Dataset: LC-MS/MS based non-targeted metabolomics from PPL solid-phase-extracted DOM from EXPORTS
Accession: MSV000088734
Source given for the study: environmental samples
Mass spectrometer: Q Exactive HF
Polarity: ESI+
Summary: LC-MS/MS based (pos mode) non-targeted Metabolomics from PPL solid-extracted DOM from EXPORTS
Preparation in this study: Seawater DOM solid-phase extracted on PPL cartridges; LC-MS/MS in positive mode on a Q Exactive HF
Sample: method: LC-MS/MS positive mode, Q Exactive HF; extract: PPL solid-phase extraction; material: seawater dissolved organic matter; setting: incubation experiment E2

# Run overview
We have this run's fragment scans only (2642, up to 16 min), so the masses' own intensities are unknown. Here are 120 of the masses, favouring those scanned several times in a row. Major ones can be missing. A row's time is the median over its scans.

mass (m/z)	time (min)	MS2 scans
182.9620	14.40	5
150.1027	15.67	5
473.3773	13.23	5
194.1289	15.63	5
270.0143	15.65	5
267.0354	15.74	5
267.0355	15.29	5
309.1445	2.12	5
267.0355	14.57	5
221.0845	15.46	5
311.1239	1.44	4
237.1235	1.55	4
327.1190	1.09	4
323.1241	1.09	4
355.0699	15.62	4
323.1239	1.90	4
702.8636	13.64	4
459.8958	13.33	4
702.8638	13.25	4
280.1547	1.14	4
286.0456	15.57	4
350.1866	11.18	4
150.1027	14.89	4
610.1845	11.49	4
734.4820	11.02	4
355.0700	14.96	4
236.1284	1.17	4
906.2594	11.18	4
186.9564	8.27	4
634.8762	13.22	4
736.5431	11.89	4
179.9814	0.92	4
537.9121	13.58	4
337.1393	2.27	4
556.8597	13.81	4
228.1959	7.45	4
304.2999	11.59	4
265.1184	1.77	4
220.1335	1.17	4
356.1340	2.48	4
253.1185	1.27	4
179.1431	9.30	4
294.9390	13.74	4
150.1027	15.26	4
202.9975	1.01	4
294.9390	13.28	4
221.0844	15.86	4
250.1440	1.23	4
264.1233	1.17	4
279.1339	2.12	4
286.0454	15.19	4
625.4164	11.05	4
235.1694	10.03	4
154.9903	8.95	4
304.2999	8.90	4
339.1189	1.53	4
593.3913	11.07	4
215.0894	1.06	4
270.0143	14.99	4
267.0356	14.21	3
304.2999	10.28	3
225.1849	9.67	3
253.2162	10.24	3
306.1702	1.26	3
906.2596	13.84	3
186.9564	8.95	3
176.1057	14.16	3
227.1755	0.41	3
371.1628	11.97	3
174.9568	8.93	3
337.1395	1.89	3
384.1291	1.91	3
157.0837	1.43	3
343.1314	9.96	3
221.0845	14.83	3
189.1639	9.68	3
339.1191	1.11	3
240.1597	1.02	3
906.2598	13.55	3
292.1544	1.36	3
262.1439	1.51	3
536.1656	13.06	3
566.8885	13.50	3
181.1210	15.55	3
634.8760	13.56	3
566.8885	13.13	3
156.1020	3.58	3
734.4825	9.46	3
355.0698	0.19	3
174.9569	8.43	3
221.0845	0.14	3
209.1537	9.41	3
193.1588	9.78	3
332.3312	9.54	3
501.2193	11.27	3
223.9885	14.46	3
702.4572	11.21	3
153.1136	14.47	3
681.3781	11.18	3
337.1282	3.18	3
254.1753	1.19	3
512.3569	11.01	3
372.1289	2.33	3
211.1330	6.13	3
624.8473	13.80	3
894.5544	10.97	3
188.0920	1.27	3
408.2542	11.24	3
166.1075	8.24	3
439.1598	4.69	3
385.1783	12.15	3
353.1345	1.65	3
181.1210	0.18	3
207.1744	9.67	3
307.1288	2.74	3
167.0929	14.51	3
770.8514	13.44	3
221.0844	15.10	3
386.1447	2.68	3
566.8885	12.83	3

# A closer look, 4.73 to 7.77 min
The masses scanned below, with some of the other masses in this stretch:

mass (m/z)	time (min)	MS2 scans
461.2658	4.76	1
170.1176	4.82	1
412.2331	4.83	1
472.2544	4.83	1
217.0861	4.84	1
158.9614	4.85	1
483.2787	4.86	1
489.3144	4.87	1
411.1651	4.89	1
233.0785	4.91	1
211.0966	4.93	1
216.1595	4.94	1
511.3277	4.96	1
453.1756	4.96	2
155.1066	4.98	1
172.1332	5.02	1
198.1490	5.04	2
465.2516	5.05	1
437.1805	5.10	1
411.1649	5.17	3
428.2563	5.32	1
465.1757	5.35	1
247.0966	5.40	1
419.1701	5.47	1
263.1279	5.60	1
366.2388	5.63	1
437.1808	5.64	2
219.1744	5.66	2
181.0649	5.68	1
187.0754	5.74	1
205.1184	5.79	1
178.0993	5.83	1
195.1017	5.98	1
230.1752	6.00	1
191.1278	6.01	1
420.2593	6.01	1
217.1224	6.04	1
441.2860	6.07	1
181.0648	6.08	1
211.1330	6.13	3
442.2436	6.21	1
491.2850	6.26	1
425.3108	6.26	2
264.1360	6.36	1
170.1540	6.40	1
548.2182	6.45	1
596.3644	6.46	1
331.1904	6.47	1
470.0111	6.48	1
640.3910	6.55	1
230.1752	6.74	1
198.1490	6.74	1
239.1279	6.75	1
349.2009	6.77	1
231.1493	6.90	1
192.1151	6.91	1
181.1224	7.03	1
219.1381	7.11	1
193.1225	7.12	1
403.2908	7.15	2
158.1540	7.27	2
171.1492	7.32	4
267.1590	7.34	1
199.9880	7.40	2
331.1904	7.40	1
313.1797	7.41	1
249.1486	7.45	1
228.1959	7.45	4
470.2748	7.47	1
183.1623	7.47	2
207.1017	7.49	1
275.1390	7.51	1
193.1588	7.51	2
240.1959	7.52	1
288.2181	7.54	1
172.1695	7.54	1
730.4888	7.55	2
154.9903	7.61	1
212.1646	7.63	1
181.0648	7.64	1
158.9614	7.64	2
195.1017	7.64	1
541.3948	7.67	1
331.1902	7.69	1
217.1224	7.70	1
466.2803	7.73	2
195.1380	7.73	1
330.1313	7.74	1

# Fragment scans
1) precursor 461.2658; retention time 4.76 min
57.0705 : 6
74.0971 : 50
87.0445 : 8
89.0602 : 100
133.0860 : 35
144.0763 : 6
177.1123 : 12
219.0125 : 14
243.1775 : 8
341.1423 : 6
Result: By mass alone: 133.0860 C6H13O3+, 89.0602 C4H9O2+, 87.0445 C4H7O2+, 74.0971 C4H12N+, 57.0705 C4H9+. Often a marker: 133.0860 (polyethylene glycol unit), 89.0602 (polyethylene glycol unit); isomers are possible.

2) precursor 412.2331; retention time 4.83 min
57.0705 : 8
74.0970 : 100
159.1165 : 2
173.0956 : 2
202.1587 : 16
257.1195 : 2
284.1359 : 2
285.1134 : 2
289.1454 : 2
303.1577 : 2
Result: By mass alone: 74.0970 C4H12N+, 57.0705 C4H9+.

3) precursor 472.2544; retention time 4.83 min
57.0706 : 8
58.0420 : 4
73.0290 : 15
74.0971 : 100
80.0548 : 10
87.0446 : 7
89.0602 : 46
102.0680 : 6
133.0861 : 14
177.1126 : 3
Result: Tentative formulas, best first: C23H38NO9+ 0.86. Assuming C23H38NO9+: fragments: 133.0861 C6H13O3+, 89.0602 C4H9O2+, 87.0446 C4H7O2+, 73.0290 C3H5O2+, 57.0706 C4H9+.

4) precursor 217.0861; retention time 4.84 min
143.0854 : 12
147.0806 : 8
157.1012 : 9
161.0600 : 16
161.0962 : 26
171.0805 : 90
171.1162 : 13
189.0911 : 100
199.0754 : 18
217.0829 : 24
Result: The ion is C13H13O3+. (p = 1.00).
Peaks:
  143.0854 C11H11+ loss of C2H2O3
  147.0806 C10H11O+ loss of C3H2O2
  161.0600 C10H9O2+ loss of C3H4O
  161.0962 C11H13O+ loss of C2O2
  171.0805 C12H11O+ loss of CH2O2
  189.0911 C12H13O2+ loss of CO
  199.0754 C13H11O2+ loss of H2O

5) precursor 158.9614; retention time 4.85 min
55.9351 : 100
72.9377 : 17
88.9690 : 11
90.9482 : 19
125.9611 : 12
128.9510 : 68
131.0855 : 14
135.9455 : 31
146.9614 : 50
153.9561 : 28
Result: Likely salt cluster ion. (p = 0.80)

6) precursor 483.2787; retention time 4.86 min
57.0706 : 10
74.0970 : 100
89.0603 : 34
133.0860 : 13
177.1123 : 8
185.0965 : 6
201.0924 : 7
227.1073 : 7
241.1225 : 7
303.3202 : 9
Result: By mass alone: 133.0860 C6H13O3+, 89.0603 C4H9O2+, 74.0970 C4H12N+. Often a marker: 89.0603 (polyethylene glycol unit); isomers are possible.

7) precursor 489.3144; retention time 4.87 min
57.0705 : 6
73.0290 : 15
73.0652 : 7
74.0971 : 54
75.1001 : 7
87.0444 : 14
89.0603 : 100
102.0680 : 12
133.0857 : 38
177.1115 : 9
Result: By mass alone: 89.0603 C4H9O2+, 87.0444 C4H7O2+, 74.0971 C4H12N+, 73.0652 C4H9O+, 73.0290 C3H5O2+, 57.0705 C4H9+. Often a marker: 89.0603 (polyethylene glycol unit); isomers are possible.

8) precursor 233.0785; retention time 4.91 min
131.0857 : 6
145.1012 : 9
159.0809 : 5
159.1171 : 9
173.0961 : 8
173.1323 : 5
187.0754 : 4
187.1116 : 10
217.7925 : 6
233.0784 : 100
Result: C11H14NaO4+; most likely C11H14O4 as [M+Na]+. No structure assigned.

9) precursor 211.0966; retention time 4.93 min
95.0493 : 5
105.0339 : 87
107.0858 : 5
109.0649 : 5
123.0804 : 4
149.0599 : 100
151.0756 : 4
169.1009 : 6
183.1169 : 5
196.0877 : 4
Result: Appears at about the same time as scan 8, and the two masses fit one molecule, C11H14O4, as [M+Na]+ there and [M+H]+ here. Tentatively 2-(2-Hydroxyethoxy)ethyl benzoate, O=C(OCCOCCO)c1ccccc1 (C11H14O4, [M+H]+). (p = 0.53). Likely class: Benzene and substituted derivatives.
Peaks:
  95.0493 C6H7O+
  105.0339 C7H5O+
  107.0858 C8H11+
  109.0649 C7H9O+
  123.0804 C8H11O+ loss of C3H4O3
  149.0599 C9H9O2+ loss of C2H6O2
  151.0756 C9H11O2+ loss of C2H4O2
Chance of each structure for C11H14O4 [M+H]+:
  0.53 2-(2-Hydroxyethoxy)ethyl benzoate, O=C(OCCOCCO)c1ccccc1
  0.47 not listed

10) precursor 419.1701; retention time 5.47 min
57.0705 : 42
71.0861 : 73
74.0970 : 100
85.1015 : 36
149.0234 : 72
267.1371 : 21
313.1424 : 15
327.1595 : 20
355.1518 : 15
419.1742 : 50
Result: The ion is C22H27O8+. (p = 0.98).
Peaks:
  57.0705 C4H9+
  71.0861 C5H11+
  85.1015 C6H13+
  149.0234 C8H5O3+
  327.1595 C20H23O4+ loss of C2H4O4
  419.1742 C22H27O8+ precursor

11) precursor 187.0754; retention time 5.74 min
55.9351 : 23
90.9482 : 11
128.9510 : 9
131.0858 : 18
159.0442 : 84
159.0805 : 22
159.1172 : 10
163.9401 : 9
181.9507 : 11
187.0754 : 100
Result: The ion is C12H11O2+. (p = 0.94).
Peaks:
  131.0858 C10H11+ loss of C2O2
  159.0442 C10H7O2+ loss of C2H4
  159.0805 C11H11O+ loss of CO
  187.0754 C12H11O2+ precursor

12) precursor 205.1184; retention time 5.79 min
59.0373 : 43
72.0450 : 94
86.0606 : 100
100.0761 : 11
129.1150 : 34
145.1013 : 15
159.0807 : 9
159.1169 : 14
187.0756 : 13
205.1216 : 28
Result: C8H17N2O4+; most likely C8H16N2O4 as [M+H]+. No structure assigned. (p = 0.96).
Peaks:
  72.0450 C3H6NO+
  86.0606 C4H8NO+
  100.0761 C5H10NO+
Chance of each structure for C8H16N2O4 [M+H]+:
  0.37 (8-amino-8-oxooctyl) nitrate, NC(=O)CCCCCCCO[N+](=O)[O-]
  0.63 not listed

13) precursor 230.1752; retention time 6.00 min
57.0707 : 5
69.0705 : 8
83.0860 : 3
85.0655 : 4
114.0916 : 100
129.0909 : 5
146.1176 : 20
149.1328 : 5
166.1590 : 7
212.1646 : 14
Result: Level 3: related to the [M+H]+ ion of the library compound, CCCCC(=O)NCCCCCC(=O)O, with +CH2 (+14.0157 Da). 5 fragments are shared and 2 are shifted. Formula C12H23NO3, [M+H]+. The formula is firmer than the structure.
Peaks:
  57.0707 C4H9+
  69.0705 C5H9+
  83.0860 C6H11+
  85.0655 C5H9O+
  114.0916 C6H12NO+
  146.1176 C7H16NO2+ loss of C5H8O

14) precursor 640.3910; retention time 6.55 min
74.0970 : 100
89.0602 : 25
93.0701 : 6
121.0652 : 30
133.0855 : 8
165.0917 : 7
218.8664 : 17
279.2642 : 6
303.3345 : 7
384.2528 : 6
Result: The ion is C30H58NO13+. (p = 0.97). Likely class: Phenol ethers. This scan alone may not settle the call.
Peaks:
  89.0602 C4H9O2+
  93.0701 C7H9+
  121.0652 C8H9O+
  133.0855 C6H13O3+
  165.0917 C10H13O2+

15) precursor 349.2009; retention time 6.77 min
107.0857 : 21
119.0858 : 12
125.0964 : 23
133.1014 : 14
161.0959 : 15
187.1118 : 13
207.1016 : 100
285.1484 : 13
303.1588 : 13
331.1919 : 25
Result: The ion is C20H29O5+. (p = 1.00).
Peaks:
  107.0857 C8H11+
  119.0858 C9H11+
  125.0964 C8H13O+
  133.1014 C10H13+
  161.0959 C11H13O+
  187.1118 C13H15O+
  207.1016 C12H15O3+
  331.1919 C20H27O4+ loss of H2O

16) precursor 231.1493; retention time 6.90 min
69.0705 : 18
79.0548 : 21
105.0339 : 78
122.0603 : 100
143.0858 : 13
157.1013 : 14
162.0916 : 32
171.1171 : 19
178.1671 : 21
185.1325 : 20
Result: C14H19N2O+; most likely C14H18N2O as [M+H]+. No structure assigned. (p = 0.90). Likely class: Benzene and substituted derivatives.
Peaks:
  69.0705 C5H9+
  79.0548 C6H7+
  105.0339 C7H5O+
  122.0603 C7H8NO+
  143.0858 C11H11+ loss of C3H8N2O
  157.1013 C12H13+ loss of C2H6N2O
  162.0916 C10H12NO+ loss of C4H7N
  171.1171 C13H15+ loss of CH4N2O

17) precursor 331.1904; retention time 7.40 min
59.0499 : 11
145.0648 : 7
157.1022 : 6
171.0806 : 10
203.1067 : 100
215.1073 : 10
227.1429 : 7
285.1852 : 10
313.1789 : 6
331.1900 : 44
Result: The ion is C20H27O4+. This scan alone may not settle the call. (p = 0.97).
Peaks:
  59.0499 C3H7O+
  145.0648 C10H9O+
  157.1022 C12H13+
  171.0806 C12H11O+
  203.1067 C13H15O2+
  215.1073 C14H15O2+
  227.1429 C16H19O+
  285.1852 C19H25O2+ loss of CH2O2
  331.1900 C20H27O4+ precursor

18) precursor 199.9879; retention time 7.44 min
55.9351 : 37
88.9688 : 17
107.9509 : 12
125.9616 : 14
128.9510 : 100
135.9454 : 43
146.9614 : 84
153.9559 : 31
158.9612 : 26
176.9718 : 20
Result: Likely inorganic or metal-containing ion. (p = 0.80)

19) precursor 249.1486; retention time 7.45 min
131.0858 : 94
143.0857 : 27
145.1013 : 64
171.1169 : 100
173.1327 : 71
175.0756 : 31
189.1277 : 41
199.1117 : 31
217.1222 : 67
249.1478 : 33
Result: C15H21O3+; most likely C15H20O3 as [M+H]+. No structure assigned. (p = 0.73).
Peaks:
  131.0858 C10H11+
  143.0857 C11H11+
  145.1013 C11H13+
  171.1169 C13H15+ loss of C2H6O3
  173.1327 C13H17+ loss of C2H4O3
  175.0756 C11H11O2+ loss of C4H10O
  189.1277 C13H17O+ loss of C2H4O2
  199.1117 C14H15O+
  217.1222 C14H17O2+ loss of CH4O
  249.1478 C15H21O3+ precursor

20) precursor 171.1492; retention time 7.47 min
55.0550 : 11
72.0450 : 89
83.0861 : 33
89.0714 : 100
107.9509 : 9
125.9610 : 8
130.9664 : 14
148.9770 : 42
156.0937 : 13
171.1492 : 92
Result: Tentatively 3-Cyclohexyl-1,1-dimethylurea, CN(C)C(=O)NC1CCCCC1 (C9H18N2O, [M+H]+). (p = 0.55).
Peaks:
  55.0550 C4H7+
  72.0450 C3H6NO+ loss of C6H13N
  83.0861 C6H11+ loss of C3H8N2O
  89.0714 C3H9N2O+ loss of C6H10
  171.1492 C9H19N2O+ precursor
Chance of each structure for C9H18N2O [M+H]+:
  0.55 3-Cyclohexyl-1,1-dimethylurea, CN(C)C(=O)NC1CCCCC1
  0.45 not listed

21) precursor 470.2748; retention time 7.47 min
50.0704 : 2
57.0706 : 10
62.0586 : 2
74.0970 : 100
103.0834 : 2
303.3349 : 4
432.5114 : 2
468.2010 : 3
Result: Ion formula probably C24H40NO8+. This ion alone may not settle the call. (p = 0.62).
Peaks:
  57.0706 C4H9+
  74.0970 C4H12N+

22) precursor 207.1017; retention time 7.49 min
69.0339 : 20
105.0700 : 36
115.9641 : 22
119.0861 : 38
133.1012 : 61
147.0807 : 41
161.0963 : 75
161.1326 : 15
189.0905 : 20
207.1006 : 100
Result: Precursor loses CH2O2 to 161.0963, C2H4O2 to 147.0807, C2H2O3 to 133.1012. Tentative formulas, best first: C12H15O3+ 0.96. Assuming C12H15O3+: fragment formulas: 161.0963 C11H13O+, 147.0807 C10H11O+, 133.1012 C10H13+, 119.0861 C9H11+, 105.0700 C8H9+, 69.0339 C4H5O+.

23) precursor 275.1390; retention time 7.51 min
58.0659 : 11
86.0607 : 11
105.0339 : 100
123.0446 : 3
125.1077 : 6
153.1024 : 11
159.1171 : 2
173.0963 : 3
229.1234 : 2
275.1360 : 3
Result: Ion formula probably C15H19N2O3+. (p = 0.68).
Peaks:
  58.0659 C3H8N+
  86.0607 C4H8NO+
  105.0339 C7H5O+
  125.1077 C7H13N2+
  153.1024 C8H13N2O+

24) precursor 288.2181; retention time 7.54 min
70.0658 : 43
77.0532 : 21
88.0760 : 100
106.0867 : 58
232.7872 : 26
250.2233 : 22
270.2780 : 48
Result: By mass alone: 106.0867 C4H12NO2+, 88.0760 C4H10NO+, 70.0658 C4H8N+. Often a marker: 70.0658 (proline immonium); isomers are possible.

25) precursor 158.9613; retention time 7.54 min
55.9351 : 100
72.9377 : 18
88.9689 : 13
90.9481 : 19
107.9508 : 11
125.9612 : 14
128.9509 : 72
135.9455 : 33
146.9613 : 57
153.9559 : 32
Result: Likely salt cluster ion. (p = 0.80)

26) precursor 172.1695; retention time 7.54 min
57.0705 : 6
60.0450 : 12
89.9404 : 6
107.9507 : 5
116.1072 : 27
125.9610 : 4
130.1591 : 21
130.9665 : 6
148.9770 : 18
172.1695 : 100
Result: Tentatively N,N-Dibutylacetamide, CCCCN(CCCC)C(C)=O (C10H21NO, [M+H]+). (p = 0.67). Likely class: Carboxylic acids and derivatives.
Peaks:
  57.0705 C4H9+
  60.0450 C2H6NO+
  116.1072 C6H14NO+ loss of C4H8
  130.1591 C8H20N+ loss of C2H2O
  172.1695 C10H22NO+ precursor
Chance of each structure for C10H21NO [M+H]+:
  0.67 N,N-Dibutylacetamide, CCCCN(CCCC)C(C)=O
  0.33 not listed

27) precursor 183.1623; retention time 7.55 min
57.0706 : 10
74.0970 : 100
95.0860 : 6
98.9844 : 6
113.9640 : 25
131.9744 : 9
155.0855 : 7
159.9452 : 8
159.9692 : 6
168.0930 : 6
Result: By mass alone: 74.0970 C4H12N+.

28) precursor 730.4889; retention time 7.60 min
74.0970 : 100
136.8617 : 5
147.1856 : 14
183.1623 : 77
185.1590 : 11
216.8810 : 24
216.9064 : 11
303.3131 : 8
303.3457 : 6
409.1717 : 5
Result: By mass alone: 74.0970 C4H12N+. Tentative formulas, best first: C42H68NO9+ 0.18.

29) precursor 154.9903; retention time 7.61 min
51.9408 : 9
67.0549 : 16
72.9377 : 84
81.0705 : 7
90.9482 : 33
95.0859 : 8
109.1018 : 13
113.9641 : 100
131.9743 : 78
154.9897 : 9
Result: Likely inorganic or metal-containing ion. (p = 0.80)

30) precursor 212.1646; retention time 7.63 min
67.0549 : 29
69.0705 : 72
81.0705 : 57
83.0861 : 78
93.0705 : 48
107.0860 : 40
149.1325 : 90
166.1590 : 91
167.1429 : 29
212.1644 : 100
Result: The ion is C12H22NO2+. (p = 1.00).
Peaks:
  67.0549 C5H7+
  69.0705 C5H9+
  81.0705 C6H9+
  83.0861 C6H11+
  93.0705 C7H9+
  107.0860 C8H11+
  149.1325 C11H17+ loss of CH5NO2
  166.1590 C11H20N+ loss of CH2O2
  167.1429 C11H19O+ loss of CH3NO
  212.1644 C12H22NO2+ precursor
Chance of each structure:
  0.16 azacyclotridecane-2,13-dione, O=C1CCCCCCCCCCC(=O)N1 as [M+H]+
  0.09 12-amino-12-oxododecanoic acid, NC(=O)CCCCCCCCCCC(=O)O as [M+H-H2O]+ (in silico)
  0.75 not listed

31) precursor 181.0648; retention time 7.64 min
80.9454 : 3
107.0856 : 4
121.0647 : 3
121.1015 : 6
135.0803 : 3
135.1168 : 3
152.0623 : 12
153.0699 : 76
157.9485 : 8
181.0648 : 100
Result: Ion formula probably C13H9O+. This scan alone may not settle the call. (p = 0.85).
Peaks:
  152.0623 C12H8+•
  153.0699 C12H9+ loss of CO
  181.0648 C13H9O+ precursor
Chance of each structure:
  0.16 Fluorenone, O=C1c2ccccc2-c2ccccc21 as [M+H]+
  0.03 4-phenylbenzoic-acid, O=C(O)c1ccc(-c2ccccc2)cc1 as [M+H-H2O]+
  0.81 not listed

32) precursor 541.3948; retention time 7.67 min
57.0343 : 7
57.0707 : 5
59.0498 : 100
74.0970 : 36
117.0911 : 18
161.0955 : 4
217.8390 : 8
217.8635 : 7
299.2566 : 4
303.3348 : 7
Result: Likely PPG (9), CC(O)COC(C)COC(C)COC(C)COC(C)COC(C)COC(C)COC(C)COC(C)CO (C27H56O10, [M+H]+). (p = 0.71). Likely class: Organooxygen compounds.
Peaks:
  57.0343 C3H5O+
  57.0707 C4H9+
  59.0498 C3H7O+
  117.0911 C6H13O2+
Chance of each structure for C27H56O10 [M+H]+:
  0.71 PPG (9), CC(O)COC(C)COC(C)COC(C)COC(C)COC(C)COC(C)COC(C)COC(C)CO
  0.29 not listed

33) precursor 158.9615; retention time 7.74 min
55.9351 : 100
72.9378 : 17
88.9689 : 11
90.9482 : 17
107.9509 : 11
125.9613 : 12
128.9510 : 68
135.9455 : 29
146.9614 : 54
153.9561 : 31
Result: Likely salt cluster ion. (p = 0.80)

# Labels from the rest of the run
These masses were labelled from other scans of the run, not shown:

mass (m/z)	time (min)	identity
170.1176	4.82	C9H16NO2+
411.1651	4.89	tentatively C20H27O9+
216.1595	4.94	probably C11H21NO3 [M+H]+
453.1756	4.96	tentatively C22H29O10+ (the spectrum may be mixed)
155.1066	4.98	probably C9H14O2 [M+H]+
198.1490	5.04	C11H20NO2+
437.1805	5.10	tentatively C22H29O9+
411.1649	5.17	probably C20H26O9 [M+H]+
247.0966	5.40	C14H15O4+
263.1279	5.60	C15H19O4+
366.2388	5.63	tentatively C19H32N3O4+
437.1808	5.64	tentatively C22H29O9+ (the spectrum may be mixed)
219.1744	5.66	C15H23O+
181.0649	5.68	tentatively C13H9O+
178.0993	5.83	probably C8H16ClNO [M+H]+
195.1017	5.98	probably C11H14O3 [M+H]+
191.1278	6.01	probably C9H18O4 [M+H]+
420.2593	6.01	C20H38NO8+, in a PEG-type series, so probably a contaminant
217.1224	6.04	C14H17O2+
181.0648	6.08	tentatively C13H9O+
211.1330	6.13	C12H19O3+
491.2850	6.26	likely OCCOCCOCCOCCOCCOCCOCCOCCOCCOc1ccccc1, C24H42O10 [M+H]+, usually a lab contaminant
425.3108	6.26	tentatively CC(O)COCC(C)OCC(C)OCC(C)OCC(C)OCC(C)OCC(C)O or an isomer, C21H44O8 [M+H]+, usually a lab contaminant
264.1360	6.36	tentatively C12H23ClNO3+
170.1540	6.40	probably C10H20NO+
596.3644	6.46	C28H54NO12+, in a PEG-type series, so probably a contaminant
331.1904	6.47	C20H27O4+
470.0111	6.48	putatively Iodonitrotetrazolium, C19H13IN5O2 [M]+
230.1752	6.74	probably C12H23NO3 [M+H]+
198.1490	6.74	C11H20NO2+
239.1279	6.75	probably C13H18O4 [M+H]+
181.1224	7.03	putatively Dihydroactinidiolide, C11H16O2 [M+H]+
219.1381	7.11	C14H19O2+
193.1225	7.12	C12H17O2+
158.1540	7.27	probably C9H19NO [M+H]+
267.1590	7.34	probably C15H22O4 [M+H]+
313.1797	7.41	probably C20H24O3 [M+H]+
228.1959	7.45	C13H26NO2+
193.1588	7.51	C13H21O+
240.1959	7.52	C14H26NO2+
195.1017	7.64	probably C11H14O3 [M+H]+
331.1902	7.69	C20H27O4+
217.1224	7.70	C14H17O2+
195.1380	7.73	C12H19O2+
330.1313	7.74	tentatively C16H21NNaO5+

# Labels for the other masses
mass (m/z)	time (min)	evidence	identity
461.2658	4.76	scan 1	unknown
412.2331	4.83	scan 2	unknown
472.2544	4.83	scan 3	unknown
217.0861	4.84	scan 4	C13H13O3+
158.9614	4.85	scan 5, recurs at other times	probably a salt cluster ion (perhaps background, or a peak's tail)
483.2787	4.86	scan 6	unknown
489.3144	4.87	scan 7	unknown
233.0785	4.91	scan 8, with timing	probably [M+Na]+ of the molecule that gives 211.0966 (tentatively 2-(2-Hydroxyethoxy)ethyl benzoate), usually a lab contaminant
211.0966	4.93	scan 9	tentatively 2-(2-Hydroxyethoxy)ethyl benzoate, C11H14O4 [M+H]+, usually a lab contaminant
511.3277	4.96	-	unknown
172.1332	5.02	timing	probably [M+NH4]+ of the molecule that gives 155.1066 (C9H14O2)
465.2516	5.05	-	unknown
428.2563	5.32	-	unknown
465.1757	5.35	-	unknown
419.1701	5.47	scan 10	C22H27O8+
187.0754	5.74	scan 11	C12H11O2+
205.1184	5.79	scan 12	probably C8H16N2O4 [M+H]+
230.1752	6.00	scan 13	probably C12H23NO3 [M+H]+
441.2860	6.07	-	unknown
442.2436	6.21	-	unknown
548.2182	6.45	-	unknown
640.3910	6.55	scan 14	probably C30H58NO13+, in a PEG-type series, so probably a contaminant
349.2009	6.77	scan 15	C20H29O5+
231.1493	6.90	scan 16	probably C14H18N2O [M+H]+
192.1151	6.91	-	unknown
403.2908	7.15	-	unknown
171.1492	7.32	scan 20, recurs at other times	tentatively 3-Cyclohexyl-1,1-dimethylurea, C9H18N2O [M+H]+ (perhaps background, or a peak's tail)
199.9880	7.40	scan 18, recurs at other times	probably an inorganic or metal-containing ion (perhaps background, or a peak's tail)
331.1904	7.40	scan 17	probably C20H27O4+
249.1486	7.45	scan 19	probably C15H20O3 [M+H]+
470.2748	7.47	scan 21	tentatively C24H40NO8+
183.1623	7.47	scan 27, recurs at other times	unknown (perhaps background, or a peak's tail)
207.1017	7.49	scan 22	unknown
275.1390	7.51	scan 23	tentatively C15H19N2O3+
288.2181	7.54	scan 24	unknown
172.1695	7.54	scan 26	tentatively N,N-Dibutylacetamide, C10H21NO [M+H]+, usually a lab contaminant
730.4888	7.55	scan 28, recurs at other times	unknown (perhaps background, or a peak's tail)
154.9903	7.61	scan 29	probably an inorganic or metal-containing ion
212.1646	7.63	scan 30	C12H22NO2+
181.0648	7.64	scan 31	tentatively C13H9O+
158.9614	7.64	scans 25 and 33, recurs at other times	probably a salt cluster ion (perhaps background, or a peak's tail)
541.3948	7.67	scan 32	likely PPG (9), C27H56O10 [M+H]+, usually a lab contaminant
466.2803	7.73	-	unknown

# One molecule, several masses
- At 4.93 min, 2 masses probably come from one molecule, tentatively 2-(2-Hydroxyethoxy)ethyl benzoate (C11H14O4), usually a lab contaminant: 211.0966 [M+H]+ and 233.0785 [M+Na]+.
- At 4.98 min, 2 masses probably come from one molecule, C9H14O2: 155.1066 [M+H]+ and 172.1332 [M+NH4]+.